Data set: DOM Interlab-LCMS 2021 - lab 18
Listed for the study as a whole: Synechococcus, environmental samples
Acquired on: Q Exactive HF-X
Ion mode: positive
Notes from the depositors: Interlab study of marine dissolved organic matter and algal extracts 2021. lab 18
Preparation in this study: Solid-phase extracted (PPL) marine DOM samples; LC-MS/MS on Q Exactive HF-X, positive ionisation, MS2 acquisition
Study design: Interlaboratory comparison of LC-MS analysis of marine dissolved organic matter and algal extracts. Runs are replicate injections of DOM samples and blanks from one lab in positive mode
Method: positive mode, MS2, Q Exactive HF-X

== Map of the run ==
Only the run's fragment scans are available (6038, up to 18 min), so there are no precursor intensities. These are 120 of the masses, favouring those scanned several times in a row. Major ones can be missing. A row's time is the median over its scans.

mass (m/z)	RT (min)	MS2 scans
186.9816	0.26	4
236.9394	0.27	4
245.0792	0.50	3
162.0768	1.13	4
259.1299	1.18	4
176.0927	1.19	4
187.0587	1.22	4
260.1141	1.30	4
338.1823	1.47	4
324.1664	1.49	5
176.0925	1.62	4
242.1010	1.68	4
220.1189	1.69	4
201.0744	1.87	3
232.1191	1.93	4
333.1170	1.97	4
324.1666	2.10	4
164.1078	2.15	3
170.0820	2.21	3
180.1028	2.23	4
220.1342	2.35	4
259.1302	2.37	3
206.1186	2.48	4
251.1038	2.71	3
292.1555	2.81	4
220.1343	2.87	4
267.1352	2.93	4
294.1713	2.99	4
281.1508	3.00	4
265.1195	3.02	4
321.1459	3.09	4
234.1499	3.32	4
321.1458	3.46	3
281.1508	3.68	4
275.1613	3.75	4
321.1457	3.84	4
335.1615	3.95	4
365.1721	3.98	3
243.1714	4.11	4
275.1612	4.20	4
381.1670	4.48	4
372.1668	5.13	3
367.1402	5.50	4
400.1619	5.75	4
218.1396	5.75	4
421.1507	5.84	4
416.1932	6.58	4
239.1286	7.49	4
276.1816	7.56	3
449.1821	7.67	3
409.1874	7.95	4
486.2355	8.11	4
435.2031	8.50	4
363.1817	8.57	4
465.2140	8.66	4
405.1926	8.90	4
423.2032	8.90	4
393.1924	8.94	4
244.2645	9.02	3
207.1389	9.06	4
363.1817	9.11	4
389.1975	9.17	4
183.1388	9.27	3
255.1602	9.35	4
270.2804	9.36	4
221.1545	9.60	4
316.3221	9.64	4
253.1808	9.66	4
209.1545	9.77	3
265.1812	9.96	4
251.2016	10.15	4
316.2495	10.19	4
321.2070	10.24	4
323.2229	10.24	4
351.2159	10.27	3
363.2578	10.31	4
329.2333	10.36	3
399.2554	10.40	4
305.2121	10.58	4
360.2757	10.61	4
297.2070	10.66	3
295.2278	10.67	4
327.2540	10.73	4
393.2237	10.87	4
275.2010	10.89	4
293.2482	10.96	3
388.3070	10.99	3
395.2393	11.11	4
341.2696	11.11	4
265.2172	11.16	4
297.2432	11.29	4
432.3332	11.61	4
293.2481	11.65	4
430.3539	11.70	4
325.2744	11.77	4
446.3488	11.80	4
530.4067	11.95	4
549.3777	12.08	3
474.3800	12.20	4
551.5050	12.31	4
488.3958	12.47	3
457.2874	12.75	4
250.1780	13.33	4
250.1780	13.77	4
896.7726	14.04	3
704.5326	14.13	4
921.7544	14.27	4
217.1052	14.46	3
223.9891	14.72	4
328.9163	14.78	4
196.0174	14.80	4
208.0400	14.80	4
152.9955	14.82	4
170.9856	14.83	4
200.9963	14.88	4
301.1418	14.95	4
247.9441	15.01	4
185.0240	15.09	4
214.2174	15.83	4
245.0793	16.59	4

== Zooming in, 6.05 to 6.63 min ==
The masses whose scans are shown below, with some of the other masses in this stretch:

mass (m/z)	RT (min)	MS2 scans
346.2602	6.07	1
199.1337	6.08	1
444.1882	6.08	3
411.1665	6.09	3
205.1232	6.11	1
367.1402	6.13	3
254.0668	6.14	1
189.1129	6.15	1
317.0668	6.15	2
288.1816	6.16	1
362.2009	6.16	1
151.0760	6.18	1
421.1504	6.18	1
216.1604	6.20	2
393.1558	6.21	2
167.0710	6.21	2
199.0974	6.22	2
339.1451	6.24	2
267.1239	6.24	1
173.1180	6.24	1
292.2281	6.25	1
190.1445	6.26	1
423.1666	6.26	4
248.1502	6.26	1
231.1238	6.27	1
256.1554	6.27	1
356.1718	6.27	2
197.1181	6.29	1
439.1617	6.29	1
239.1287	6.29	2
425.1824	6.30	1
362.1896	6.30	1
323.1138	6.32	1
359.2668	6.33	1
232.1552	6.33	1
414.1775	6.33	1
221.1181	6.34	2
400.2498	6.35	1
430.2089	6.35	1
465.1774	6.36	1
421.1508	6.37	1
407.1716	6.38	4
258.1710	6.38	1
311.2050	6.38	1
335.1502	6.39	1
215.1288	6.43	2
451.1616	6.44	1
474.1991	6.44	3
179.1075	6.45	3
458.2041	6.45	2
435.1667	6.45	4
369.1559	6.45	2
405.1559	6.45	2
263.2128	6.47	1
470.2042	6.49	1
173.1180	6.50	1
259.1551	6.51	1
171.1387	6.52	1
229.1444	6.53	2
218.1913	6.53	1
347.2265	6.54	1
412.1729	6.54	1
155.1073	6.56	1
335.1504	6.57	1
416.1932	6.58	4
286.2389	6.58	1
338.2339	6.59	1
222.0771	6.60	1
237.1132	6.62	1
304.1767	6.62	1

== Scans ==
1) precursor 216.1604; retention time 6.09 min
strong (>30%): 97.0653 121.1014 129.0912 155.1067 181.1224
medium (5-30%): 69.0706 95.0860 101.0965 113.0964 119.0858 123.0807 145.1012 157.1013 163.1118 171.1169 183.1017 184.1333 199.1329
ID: Ion C11H22NO3+, likely [M+NH4]+ of C11H18O3; structure open. Estimated probability 0.99.
Peak assignments:
- m/z 69.0706 C5H9+
- m/z 95.0860 C7H11+
- m/z 97.0653 C6H9O+
- m/z 101.0965 C6H13O+
- m/z 113.0964 C7H13O+
- m/z 119.0858 C9H11+
- m/z 121.1014 C9H13+
- m/z 123.0807 C8H11O+
- m/z 129.0912 C7H13O2+
- m/z 145.1012 C11H13+
- m/z 155.1067 C9H15O2+
- m/z 163.1118 C11H15O+
- m/z 181.1224 C11H17O2+
- m/z 184.1333 C10H18NO2+
- m/z 199.1329 C11H19O3+

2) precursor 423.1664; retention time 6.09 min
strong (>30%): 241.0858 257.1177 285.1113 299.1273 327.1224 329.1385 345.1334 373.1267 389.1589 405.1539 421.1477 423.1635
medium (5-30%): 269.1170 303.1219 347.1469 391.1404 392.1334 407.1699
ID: The ion is C21H27O9+. Estimated probability 0.94.
Peak assignments:
- m/z 241.0858 C15H13O3+
- m/z 257.1177 C16H17O3+
- m/z 269.1170 C17H17O3+
- m/z 285.1113 C17H17O4+
- m/z 299.1273 C18H19O4+
- m/z 303.1219 C17H19O5+
- m/z 327.1224 C19H19O5+
- m/z 329.1385 C19H21O5+
- m/z 345.1334 C19H21O6+
- m/z 373.1267 C20H21O7+
- m/z 391.1404 C20H23O8+
- m/z 405.1539 C21H25O8+
- m/z 423.1635 precursor

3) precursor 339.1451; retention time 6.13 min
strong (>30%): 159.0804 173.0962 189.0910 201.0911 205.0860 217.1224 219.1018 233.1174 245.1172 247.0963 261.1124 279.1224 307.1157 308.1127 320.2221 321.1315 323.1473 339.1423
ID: Ion C17H23O7+, likely [M+H]+ of C17H22O7; structure open. Estimated probability 0.92.
Peak assignments:
- m/z 159.0804 C11H11O+
- m/z 173.0962 C12H13O+
- m/z 189.0910 C12H13O2+
- m/z 201.0911 C13H13O2+
- m/z 205.0860 C12H13O3+
- m/z 217.1224 C14H17O2+
- m/z 219.1018 C13H15O3+
- m/z 233.1174 C14H17O3+
- m/z 245.1172 C15H17O3+
- m/z 247.0963 C14H15O4+
- m/z 261.1124 C15H17O4+
- m/z 279.1224 C15H19O5+
- m/z 339.1423 precursor

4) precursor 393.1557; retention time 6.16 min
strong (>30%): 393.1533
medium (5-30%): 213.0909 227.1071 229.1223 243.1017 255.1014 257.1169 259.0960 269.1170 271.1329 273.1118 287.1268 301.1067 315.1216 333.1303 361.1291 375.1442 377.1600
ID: Ion formula probably C20H25O8+. Estimated probability 0.87.
Peak assignments:
- m/z 213.0909 C14H13O2+
- m/z 227.1071 C15H15O2+
- m/z 229.1223 C15H17O2+
- m/z 243.1017 C15H15O3+
- m/z 255.1014 C16H15O3+
- m/z 257.1169 C16H17O3+
- m/z 259.0960 C15H15O4+
- m/z 269.1170 C17H17O3+
- m/z 271.1329 C17H19O3+
- m/z 273.1118 C16H17O4+
- m/z 287.1268 C17H19O4+
- m/z 301.1067 C17H17O5+
- m/z 315.1216 C18H19O5+
- m/z 361.1291 C19H21O7+
- m/z 375.1442 C20H23O7+
- m/z 393.1533 precursor

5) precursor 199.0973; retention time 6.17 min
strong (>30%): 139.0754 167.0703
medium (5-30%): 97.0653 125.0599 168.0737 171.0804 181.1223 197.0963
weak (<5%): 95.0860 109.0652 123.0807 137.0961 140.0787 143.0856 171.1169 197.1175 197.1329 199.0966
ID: Ion C10H15O4+, likely [M+H]+ of C10H14O4; structure open. Estimated probability 0.85.
Peak assignments:
- m/z 97.0653 C6H9O+
- m/z 123.0807 C8H11O+
- m/z 125.0599 C7H9O2+
- m/z 139.0754 C8H11O2+
- m/z 167.0703 C9H11O3+
- m/z 199.0966 precursor

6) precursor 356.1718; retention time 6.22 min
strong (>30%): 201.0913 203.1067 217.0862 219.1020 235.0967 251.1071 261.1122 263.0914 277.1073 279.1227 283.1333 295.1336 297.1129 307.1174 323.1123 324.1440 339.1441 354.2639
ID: Comes out with scan 3, and the two masses fit one molecule, C17H22O7, as [M+H]+ there and [M+NH4]+ here. That would make the ion C17H26NO7+.
Peak assignments:
- m/z 203.1067 C13H15O2+
- m/z 219.1020 C13H15O3+
- m/z 235.0967 C13H15O4+
- m/z 261.1122 C15H17O4+
- m/z 263.0914 C14H15O5+
- m/z 277.1073 C15H17O5+
- m/z 279.1227 C15H19O5+
- m/z 307.1174 C16H19O6+
- m/z 324.1440 C16H22NO6+
- m/z 339.1441 C17H23O7+

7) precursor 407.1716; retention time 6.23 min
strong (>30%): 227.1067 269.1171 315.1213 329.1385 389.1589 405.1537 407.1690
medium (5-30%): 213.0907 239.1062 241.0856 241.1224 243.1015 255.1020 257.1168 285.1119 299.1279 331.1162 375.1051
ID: The ion is C21H27O8+. Estimated probability 0.96.
Peak assignments:
- m/z 213.0907 C14H13O2+
- m/z 227.1067 C15H15O2+
- m/z 239.1062 C16H15O2+
- m/z 241.0856 C15H13O3+
- m/z 241.1224 C16H17O2+
- m/z 243.1015 C15H15O3+
- m/z 255.1020 C16H15O3+
- m/z 257.1168 C16H17O3+
- m/z 269.1171 C17H17O3+
- m/z 285.1119 C17H17O4+
- m/z 299.1279 C18H19O4+
- m/z 329.1385 C19H21O5+
- m/z 389.1589 C21H25O7+
- m/z 407.1690 precursor

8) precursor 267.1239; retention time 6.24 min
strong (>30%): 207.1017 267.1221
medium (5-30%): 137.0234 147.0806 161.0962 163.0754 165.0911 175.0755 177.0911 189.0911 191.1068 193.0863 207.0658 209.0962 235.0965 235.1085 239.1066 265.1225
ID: The ion is C14H19O5+. Estimated probability 0.98.
Peak assignments:
- m/z 137.0234 C7H5O3+
- m/z 147.0806 C10H11O+
- m/z 161.0962 C11H13O+
- m/z 163.0754 C10H11O2+
- m/z 165.0911 C10H13O2+
- m/z 175.0755 C11H11O2+
- m/z 177.0911 C11H13O2+
- m/z 189.0911 C12H13O2+
- m/z 191.1068 C12H15O2+
- m/z 193.0863 C11H13O3+
- m/z 207.0658 C11H11O4+
- m/z 207.1017 C12H15O3+
- m/z 235.0965 C13H15O4+
- m/z 267.1221 precursor

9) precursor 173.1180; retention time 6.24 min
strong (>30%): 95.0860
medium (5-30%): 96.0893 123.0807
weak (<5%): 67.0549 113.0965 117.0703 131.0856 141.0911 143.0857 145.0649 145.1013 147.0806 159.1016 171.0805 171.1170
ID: Ion C9H17O3+, likely [M+H]+ of C9H16O3; structure open. Estimated probability 0.95.
Peak assignments:
- m/z 95.0860 C7H11+
- m/z 123.0807 C8H11O+

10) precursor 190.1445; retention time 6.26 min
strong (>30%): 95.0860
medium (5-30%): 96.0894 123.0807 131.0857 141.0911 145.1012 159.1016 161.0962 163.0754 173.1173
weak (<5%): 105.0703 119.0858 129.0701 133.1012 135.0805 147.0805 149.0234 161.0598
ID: Comes out with scan 9, and together they fit one molecule, C9H16O3, as [M+H]+ there and [M+NH4]+ here. That would make the ion C9H20NO3+.
Peak assignments:
- m/z 95.0860 C7H11+
- m/z 123.0807 C8H11O+
- m/z 141.0911 C8H13O2+
- m/z 159.1016 C8H15O3+
- m/z 173.1173 C9H17O3+

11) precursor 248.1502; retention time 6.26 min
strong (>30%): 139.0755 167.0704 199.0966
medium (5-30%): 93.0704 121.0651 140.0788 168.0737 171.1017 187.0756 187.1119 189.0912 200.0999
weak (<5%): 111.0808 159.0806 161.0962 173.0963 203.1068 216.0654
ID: Ion C11H22NO5+, likely [M+NH4]+ of C11H18O5; structure open. Estimated probability 0.95.
Peak assignments:
- m/z 93.0704 C7H9+
- m/z 111.0808 C7H11O+
- m/z 121.0651 C8H9O+
- m/z 139.0755 C8H11O2+
- m/z 159.0806 C11H11O+
- m/z 167.0704 C9H11O3+
- m/z 171.1017 C9H15O3+
- m/z 199.0966 C10H15O4+

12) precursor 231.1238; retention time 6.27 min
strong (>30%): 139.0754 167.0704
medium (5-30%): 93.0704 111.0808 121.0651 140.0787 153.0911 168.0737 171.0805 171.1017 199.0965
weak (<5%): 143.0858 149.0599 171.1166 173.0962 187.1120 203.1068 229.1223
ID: Elutes with scan 11, and the two masses fit one molecule, C11H18O5, as [M+NH4]+ there and [M+H]+ here. That would make the ion C11H19O5+.
Peak assignments:
- m/z 93.0704 C7H9+
- m/z 111.0808 C7H11O+
- m/z 121.0651 C8H9O+
- m/z 139.0754 C8H11O2+
- m/z 153.0911 C9H13O2+
- m/z 167.0704 C9H11O3+
- m/z 171.1017 C9H15O3+
- m/z 199.0965 C10H15O4+
Possible structures for C11H18O5 [M+H]+ (probability):
- dimethyl 4-oxononanedioate, COC(=O)CCCCC(=O)CCC(=O)OC: 18%
- other: 82%

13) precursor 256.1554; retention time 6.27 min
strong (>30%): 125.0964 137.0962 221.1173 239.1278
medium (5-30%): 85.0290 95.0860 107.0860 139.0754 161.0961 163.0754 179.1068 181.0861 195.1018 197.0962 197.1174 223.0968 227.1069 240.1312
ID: Ion C13H22NO4+, likely [M+NH4]+ of C13H18O4; structure open. Estimated probability 0.95.
Peak assignments:
- m/z 85.0290 C4H5O2+
- m/z 95.0860 C7H11+
- m/z 107.0860 C8H11+
- m/z 125.0964 C8H13O+
- m/z 137.0962 C9H13O+
- m/z 139.0754 C8H11O2+
- m/z 161.0961 C11H13O+
- m/z 163.0754 C10H11O2+
- m/z 179.1068 C11H15O2+
- m/z 181.0861 C10H13O3+
- m/z 195.1018 C11H15O3+
- m/z 197.1174 C11H17O3+
- m/z 221.1173 C13H17O3+
- m/z 239.1278 C13H19O4+

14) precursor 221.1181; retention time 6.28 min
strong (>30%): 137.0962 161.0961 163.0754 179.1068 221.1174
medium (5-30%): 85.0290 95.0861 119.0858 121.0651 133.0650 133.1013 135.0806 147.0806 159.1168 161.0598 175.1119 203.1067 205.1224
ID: Comes out with scan 13, and together they fit one molecule, C13H18O4, as [M+NH4]+ there and [M+H-H2O]+ here. The ion is then C13H17O3+.
Peak assignments:
- m/z 85.0290 C4H5O2+
- m/z 95.0861 C7H11+
- m/z 119.0858 C9H11+
- m/z 121.0651 C8H9O+
- m/z 133.0650 C9H9O+
- m/z 133.1013 C10H13+
- m/z 135.0806 C9H11O+
- m/z 137.0962 C9H13O+
- m/z 147.0806 C10H11O+
- m/z 159.1168 C12H15+
- m/z 161.0598 C10H9O2+
- m/z 161.0961 C11H13O+
- m/z 163.0754 C10H11O2+
- m/z 175.1119 C12H15O+
- m/z 179.1068 C11H15O2+
- m/z 203.1067 C13H15O2+
- m/z 221.1174 precursor

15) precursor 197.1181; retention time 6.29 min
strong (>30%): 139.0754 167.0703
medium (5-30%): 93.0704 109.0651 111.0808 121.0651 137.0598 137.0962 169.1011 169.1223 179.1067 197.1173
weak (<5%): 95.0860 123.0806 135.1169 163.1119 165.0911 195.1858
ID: The ion is C11H17O3+. Estimated probability 1.00.
Peak assignments:
- m/z 93.0704 C7H9+
- m/z 95.0860 C7H11+
- m/z 109.0651 C7H9O+
- m/z 111.0808 C7H11O+
- m/z 121.0651 C8H9O+
- m/z 123.0806 C8H11O+
- m/z 137.0598 C8H9O2+
- m/z 137.0962 C9H13O+
- m/z 139.0754 C8H11O2+
- m/z 167.0703 C9H11O3+
- m/z 169.1223 C10H17O2+
- m/z 179.1067 C11H15O2+
- m/z 197.1173 precursor

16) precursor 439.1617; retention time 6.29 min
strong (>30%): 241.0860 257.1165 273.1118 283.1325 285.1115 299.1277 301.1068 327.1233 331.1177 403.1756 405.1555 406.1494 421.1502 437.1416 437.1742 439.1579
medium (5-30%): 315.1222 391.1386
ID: Ion formula probably C21H27O10+. Estimated probability 0.76.
Peak assignments:
- m/z 241.0860 C15H13O3+
- m/z 257.1165 C16H17O3+
- m/z 273.1118 C16H17O4+
- m/z 283.1325 C18H19O3+
- m/z 285.1115 C17H17O4+
- m/z 299.1277 C18H19O4+
- m/z 301.1068 C17H17O5+
- m/z 315.1222 C18H19O5+
- m/z 327.1233 C19H19O5+
- m/z 331.1177 C18H19O6+
- m/z 391.1386 C20H23O8+
- m/z 421.1502 C21H25O9+
- m/z 439.1579 precursor

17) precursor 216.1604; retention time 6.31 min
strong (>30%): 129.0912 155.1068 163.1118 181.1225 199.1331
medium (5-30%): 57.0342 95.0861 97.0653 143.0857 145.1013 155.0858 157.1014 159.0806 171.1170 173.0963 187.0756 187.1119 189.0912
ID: Ion C11H22NO3+, likely [M+NH4]+ of C11H18O3; structure open. Estimated probability 0.97.
Peak assignments:
- m/z 57.0342 C3H5O+
- m/z 95.0861 C7H11+
- m/z 97.0653 C6H9O+
- m/z 129.0912 C7H13O2+
- m/z 145.1013 C11H13+
- m/z 155.1068 C9H15O2+
- m/z 163.1118 C11H15O+
- m/z 181.1225 C11H17O2+
- m/z 199.1331 C11H19O3+

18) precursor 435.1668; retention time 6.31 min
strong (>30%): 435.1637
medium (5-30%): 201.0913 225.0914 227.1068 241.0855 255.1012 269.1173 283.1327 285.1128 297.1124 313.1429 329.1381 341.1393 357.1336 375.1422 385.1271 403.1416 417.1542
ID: Ion formula probably C22H27O9+. Estimated probability 0.90.
Peak assignments:
- m/z 201.0913 C13H13O2+
- m/z 225.0914 C15H13O2+
- m/z 227.1068 C15H15O2+
- m/z 241.0855 C15H13O3+
- m/z 255.1012 C16H15O3+
- m/z 269.1173 C17H17O3+
- m/z 283.1327 C18H19O3+
- m/z 285.1128 C17H17O4+
- m/z 297.1124 C18H17O4+
- m/z 313.1429 C19H21O4+
- m/z 329.1381 C19H21O5+
- m/z 341.1393 C20H21O5+
- m/z 357.1336 C20H21O6+
- m/z 385.1271 C21H21O7+
- m/z 403.1416 C21H23O8+
- m/z 417.1542 C22H25O8+
- m/z 435.1637 precursor

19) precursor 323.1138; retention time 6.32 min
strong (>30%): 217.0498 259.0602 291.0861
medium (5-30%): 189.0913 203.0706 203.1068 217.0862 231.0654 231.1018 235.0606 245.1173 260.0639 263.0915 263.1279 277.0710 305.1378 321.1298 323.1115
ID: Ion C16H19O7+, likely [M+H]+ of C16H18O7; structure open. Estimated probability 0.96.
Peak assignments:
- m/z 189.0913 C12H13O2+
- m/z 203.0706 C12H11O3+
- m/z 203.1068 C13H15O2+
- m/z 217.0498 C12H9O4+
- m/z 217.0862 C13H13O3+
- m/z 231.0654 C13H11O4+
- m/z 231.1018 C14H15O3+
- m/z 235.0606 C12H11O5+
- m/z 245.1173 C15H17O3+
- m/z 259.0602 C14H11O5+
- m/z 263.0915 C14H15O5+
- m/z 277.0710 C14H13O6+
- m/z 291.0861 C15H15O6+
- m/z 323.1115 precursor

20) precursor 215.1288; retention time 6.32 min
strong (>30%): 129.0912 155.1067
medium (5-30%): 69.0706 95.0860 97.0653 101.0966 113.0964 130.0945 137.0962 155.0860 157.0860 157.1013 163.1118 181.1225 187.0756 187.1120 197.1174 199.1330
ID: The ion is C11H19O4+. Estimated probability 0.99.
Peak assignments:
- m/z 69.0706 C5H9+
- m/z 95.0860 C7H11+
- m/z 97.0653 C6H9O+
- m/z 101.0966 C6H13O+
- m/z 113.0964 C7H13O+
- m/z 129.0912 C7H13O2+
- m/z 137.0962 C9H13O+
- m/z 155.1067 C9H15O2+
- m/z 157.0860 C8H13O3+
- m/z 197.1174 C11H17O3+

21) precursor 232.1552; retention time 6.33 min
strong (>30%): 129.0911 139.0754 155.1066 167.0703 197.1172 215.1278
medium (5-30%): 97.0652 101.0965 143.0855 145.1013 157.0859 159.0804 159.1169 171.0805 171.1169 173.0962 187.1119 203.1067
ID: Ion C11H22NO4+, likely [M+NH4]+ of C11H18O4; structure open. Estimated probability 0.99.
Peak assignments:
- m/z 97.0652 C6H9O+
- m/z 101.0965 C6H13O+
- m/z 129.0911 C7H13O2+
- m/z 139.0754 C8H11O2+
- m/z 143.0855 C11H11+
- m/z 155.1066 C9H15O2+
- m/z 157.0859 C8H13O3+
- m/z 197.1172 C11H17O3+
- m/z 215.1278 C11H19O4+

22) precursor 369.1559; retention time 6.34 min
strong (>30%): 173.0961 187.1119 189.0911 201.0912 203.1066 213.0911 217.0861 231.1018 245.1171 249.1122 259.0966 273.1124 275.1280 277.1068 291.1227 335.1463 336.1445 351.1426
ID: The ion is C18H25O8+. Estimated probability 0.99.
Peak assignments:
- m/z 173.0961 C12H13O+
- m/z 187.1119 C13H15O+
- m/z 189.0911 C12H13O2+
- m/z 201.0912 C13H13O2+
- m/z 203.1066 C13H15O2+
- m/z 217.0861 C13H13O3+
- m/z 231.1018 C14H15O3+
- m/z 245.1171 C15H17O3+
- m/z 249.1122 C14H17O4+
- m/z 259.0966 C15H15O4+
- m/z 273.1124 C16H17O4+
- m/z 275.1280 C16H19O4+
- m/z 277.1068 C15H17O5+
- m/z 291.1227 C16H19O5+
- m/z 351.1426 C18H23O7+

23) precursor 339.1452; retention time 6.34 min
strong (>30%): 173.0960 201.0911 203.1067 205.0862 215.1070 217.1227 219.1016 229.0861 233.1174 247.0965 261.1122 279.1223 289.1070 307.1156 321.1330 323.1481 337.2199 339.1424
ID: Ion C17H23O7+, likely [M+H]+ of C17H22O7; structure open. Estimated probability 0.95.
Peak assignments:
- m/z 173.0960 C12H13O+
- m/z 201.0911 C13H13O2+
- m/z 203.1067 C13H15O2+
- m/z 205.0862 C12H13O3+
- m/z 215.1070 C14H15O2+
- m/z 217.1227 C14H17O2+
- m/z 219.1016 C13H15O3+
- m/z 229.0861 C14H13O3+
- m/z 233.1174 C14H17O3+
- m/z 247.0965 C14H15O4+
- m/z 261.1122 C15H17O4+
- m/z 279.1223 C15H19O5+
- m/z 289.1070 C16H17O5+
- m/z 321.1330 C17H21O6+
- m/z 339.1424 precursor

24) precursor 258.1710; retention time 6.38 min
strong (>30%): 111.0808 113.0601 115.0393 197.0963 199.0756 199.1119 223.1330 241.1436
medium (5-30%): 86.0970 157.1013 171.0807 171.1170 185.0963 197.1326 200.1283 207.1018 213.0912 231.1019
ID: Ion formula probably C13H24NO4+. Estimated probability 0.81.
Peak assignments:
- m/z 86.0970 C5H12N+
- m/z 111.0808 C7H11O+
- m/z 113.0601 C6H9O2+
- m/z 115.0393 C5H7O3+
- m/z 157.1013 C12H13+
- m/z 200.1283 C10H18NO3+
- m/z 223.1330 C13H19O3+
- m/z 241.1436 C13H21O4+
Possible structures for C13H20O4 [M+NH4]+ (probability):
- CC12CCC(C(O)(CCC(=O)O)C1=O)C2(C)C: 9%
- CC12CCC(O)C(CCC(=O)O)C1CCC2=O: 7%
- other: 84%

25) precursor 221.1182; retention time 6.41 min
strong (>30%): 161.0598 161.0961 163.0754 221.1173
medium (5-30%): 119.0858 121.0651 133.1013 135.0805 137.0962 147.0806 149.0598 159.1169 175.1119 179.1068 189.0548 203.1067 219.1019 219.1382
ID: Appears at about the same time as scan 13, and together they fit one molecule, C13H18O4, as [M+NH4]+ there and [M+H-H2O]+ here. That would make the ion C13H17O3+.
Peak assignments:
- m/z 119.0858 C9H11+
- m/z 121.0651 C8H9O+
- m/z 133.1013 C10H13+
- m/z 135.0805 C9H11O+
- m/z 137.0962 C9H13O+
- m/z 147.0806 C10H11O+
- m/z 149.0598 C9H9O2+
- m/z 159.1169 C12H15+
- m/z 161.0598 C10H9O2+
- m/z 161.0961 C11H13O+
- m/z 163.0754 C10H11O2+
- m/z 175.1119 C12H15O+
- m/z 179.1068 C11H15O2+
- m/z 203.1067 C13H15O2+
- m/z 221.1173 precursor

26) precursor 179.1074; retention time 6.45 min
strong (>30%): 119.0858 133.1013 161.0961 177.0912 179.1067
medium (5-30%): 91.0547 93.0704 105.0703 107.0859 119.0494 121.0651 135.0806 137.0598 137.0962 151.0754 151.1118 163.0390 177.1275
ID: The ion is C11H15O2+. Estimated probability 1.00.
Peak assignments:
- m/z 91.0547 C7H7+
- m/z 93.0704 C7H9+
- m/z 105.0703 C8H9+
- m/z 107.0859 C8H11+
- m/z 119.0494 C8H7O+
- m/z 119.0858 C9H11+
- m/z 121.0651 C8H9O+
- m/z 133.1013 C10H13+
- m/z 135.0806 C9H11O+
- m/z 137.0598 C8H9O2+
- m/z 137.0962 C9H13O+
- m/z 151.0754 C9H11O2+
- m/z 151.1118 C10H15O+
- m/z 161.0961 C11H13O+
- m/z 179.1067 precursor

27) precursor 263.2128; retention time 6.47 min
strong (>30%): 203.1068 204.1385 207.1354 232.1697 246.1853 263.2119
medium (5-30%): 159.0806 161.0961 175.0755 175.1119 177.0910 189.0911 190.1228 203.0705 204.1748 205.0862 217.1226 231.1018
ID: Ion formula probably C16H27N2O+.

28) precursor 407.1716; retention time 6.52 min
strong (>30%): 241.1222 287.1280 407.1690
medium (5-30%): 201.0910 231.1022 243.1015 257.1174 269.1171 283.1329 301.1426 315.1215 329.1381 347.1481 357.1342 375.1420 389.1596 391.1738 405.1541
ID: The ion is C21H27O8+. Estimated probability 0.98.
Peak assignments:
- m/z 201.0910 C13H13O2+
- m/z 231.1022 C14H15O3+
- m/z 241.1222 C16H17O2+
- m/z 243.1015 C15H15O3+
- m/z 257.1174 C16H17O3+
- m/z 269.1171 C17H17O3+
- m/z 283.1329 C18H19O3+
- m/z 287.1280 C17H19O4+
- m/z 301.1426 C18H21O4+
- m/z 315.1215 C18H19O5+
- m/z 329.1381 C19H21O5+
- m/z 347.1481 C19H23O6+
- m/z 357.1342 C20H21O6+
- m/z 389.1596 C21H25O7+
- m/z 407.1690 precursor

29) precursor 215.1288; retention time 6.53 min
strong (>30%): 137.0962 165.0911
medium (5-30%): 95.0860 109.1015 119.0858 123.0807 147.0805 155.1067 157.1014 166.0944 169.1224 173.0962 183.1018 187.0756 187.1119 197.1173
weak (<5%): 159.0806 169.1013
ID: The ion is C11H19O4+. Estimated probability 1.00.
Peak assignments:
- m/z 95.0860 C7H11+
- m/z 109.1015 C8H13+
- m/z 119.0858 C9H11+
- m/z 123.0807 C8H11O+
- m/z 137.0962 C9H13O+
- m/z 147.0805 C10H11O+
- m/z 155.1067 C9H15O2+
- m/z 165.0911 C10H13O2+
- m/z 169.1224 C10H17O2+
- m/z 183.1018 C10H15O3+
- m/z 197.1173 C11H17O3+

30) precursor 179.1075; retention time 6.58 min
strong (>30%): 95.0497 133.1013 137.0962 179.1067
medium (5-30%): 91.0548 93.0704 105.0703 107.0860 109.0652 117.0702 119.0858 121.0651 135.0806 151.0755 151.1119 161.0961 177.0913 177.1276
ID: The ion is C11H15O2+. Estimated probability 1.00.
Peak assignments:
- m/z 91.0548 C7H7+
- m/z 93.0704 C7H9+
- m/z 95.0497 C6H7O+
- m/z 105.0703 C8H9+
- m/z 107.0860 C8H11+
- m/z 109.0652 C7H9O+
- m/z 117.0702 C9H9+
- m/z 119.0858 C9H11+
- m/z 121.0651 C8H9O+
- m/z 133.1013 C10H13+
- m/z 135.0806 C9H11O+
- m/z 137.0962 C9H13O+
- m/z 151.0755 C9H11O2+
- m/z 151.1119 C10H15O+
- m/z 161.0961 C11H13O+
- m/z 179.1067 precursor

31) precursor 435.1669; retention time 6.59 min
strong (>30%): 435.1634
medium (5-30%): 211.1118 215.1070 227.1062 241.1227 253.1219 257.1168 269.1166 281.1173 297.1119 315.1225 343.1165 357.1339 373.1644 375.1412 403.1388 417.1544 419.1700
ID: Ion formula probably C22H27O9+. Estimated probability 0.63.
Peak assignments:
- m/z 211.1118 C15H15O+
- m/z 215.1070 C14H15O2+
- m/z 227.1062 C15H15O2+
- m/z 241.1227 C16H17O2+
- m/z 253.1219 C17H17O2+
- m/z 257.1168 C16H17O3+
- m/z 269.1166 C17H17O3+
- m/z 281.1173 C18H17O3+
- m/z 297.1119 C18H17O4+
- m/z 315.1225 C18H19O5+
- m/z 343.1165 C19H19O6+
- m/z 357.1339 C20H21O6+
- m/z 373.1644 C21H25O6+
- m/z 403.1388 C21H23O8+
- m/z 417.1544 C22H25O8+
- m/z 435.1634 precursor

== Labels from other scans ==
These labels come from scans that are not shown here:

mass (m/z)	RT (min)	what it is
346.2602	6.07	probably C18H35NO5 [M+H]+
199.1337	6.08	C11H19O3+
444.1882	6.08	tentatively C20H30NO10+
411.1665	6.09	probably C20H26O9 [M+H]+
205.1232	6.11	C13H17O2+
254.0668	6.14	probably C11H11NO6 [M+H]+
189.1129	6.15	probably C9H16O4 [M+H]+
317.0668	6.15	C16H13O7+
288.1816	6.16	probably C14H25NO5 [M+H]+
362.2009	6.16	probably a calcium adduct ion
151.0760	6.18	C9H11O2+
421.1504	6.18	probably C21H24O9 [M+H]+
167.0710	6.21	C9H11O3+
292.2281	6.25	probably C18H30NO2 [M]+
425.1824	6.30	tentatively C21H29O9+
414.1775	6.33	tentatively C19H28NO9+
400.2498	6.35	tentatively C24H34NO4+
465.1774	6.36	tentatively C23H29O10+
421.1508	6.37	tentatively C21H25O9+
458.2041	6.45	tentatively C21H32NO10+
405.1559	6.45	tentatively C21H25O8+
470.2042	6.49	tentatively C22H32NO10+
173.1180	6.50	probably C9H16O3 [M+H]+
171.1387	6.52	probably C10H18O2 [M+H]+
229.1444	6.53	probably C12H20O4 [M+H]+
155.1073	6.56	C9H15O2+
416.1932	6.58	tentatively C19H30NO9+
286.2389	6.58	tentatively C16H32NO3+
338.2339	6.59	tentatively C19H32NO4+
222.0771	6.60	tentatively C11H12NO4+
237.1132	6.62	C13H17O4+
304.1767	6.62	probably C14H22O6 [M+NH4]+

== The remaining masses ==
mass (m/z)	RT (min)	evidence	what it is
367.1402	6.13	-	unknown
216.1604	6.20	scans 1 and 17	probably C11H18O3 [M+NH4]+
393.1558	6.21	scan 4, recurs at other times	tentatively C20H25O8+ (perhaps background, or a peak's tail)
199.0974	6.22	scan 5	probably C10H14O4 [M+H]+
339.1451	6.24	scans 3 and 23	probably C17H22O7 [M+H]+
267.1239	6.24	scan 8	C14H19O5+
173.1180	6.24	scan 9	probably C9H16O3 [M+H]+
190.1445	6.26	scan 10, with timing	probably [M+NH4]+ of the molecule that gives 173.1180 (C9H16O3)
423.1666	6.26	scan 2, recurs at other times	C21H27O9+ (perhaps background, or a peak's tail)
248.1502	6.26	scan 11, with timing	probably [M+NH4]+ of the molecule that gives 231.1238 (C11H18O5)
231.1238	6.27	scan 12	probably C11H18O5 [M+H]+
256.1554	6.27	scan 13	probably C13H18O4 [M+NH4]+
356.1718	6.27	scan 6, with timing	probably [M+NH4]+ of the molecule that gives 339.1451 (C17H22O7)
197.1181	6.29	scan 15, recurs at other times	C11H17O3+ (perhaps background, or a peak's tail)
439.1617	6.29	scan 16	tentatively C21H27O10+
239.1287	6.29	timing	probably [M+H]+ of the molecule that gives 256.1554 (C13H18O4)
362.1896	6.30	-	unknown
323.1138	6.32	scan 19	probably C16H18O7 [M+H]+
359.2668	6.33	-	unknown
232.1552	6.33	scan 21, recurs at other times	probably C11H18O4 [M+NH4]+ (perhaps background, or a peak's tail)
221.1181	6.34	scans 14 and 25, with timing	probably [M+H-H2O]+ of the molecule that gives 256.1554 (C13H18O4)
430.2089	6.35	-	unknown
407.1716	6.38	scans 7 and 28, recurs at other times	C21H27O8+ (perhaps background, or a peak's tail)
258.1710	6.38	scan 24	tentatively C13H24NO4+
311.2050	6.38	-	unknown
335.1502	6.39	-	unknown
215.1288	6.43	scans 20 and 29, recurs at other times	C11H19O4+ (perhaps background, or a peak's tail)
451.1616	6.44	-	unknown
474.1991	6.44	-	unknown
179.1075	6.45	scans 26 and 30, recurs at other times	C11H15O2+ (perhaps background, or a peak's tail)
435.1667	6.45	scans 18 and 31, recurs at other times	tentatively C22H27O9+ (perhaps background, or a peak's tail)
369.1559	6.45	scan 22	C18H25O8+
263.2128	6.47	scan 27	tentatively C16H27N2O+
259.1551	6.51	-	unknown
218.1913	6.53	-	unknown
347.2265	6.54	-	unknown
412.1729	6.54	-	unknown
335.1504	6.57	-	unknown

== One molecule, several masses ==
- At 6.24 min, 2 masses probably come from one molecule, C17H22O7: 339.1451 [M+H]+ and 356.1718 [M+NH4]+.
- At 6.24 min, 2 masses probably come from one molecule, C9H16O3: 173.1180 [M+H]+ and 190.1445 [M+NH4]+.
- At 6.27 min, 2 masses probably come from one molecule, C11H18O5: 231.1238 [M+H]+ and 248.1502 [M+NH4]+.
- At 6.27 min, 3 masses probably come from one molecule, C13H18O4: 256.1554 [M+NH4]+, 239.1287 [M+H]+ and 221.1181 [M+H-H2O]+.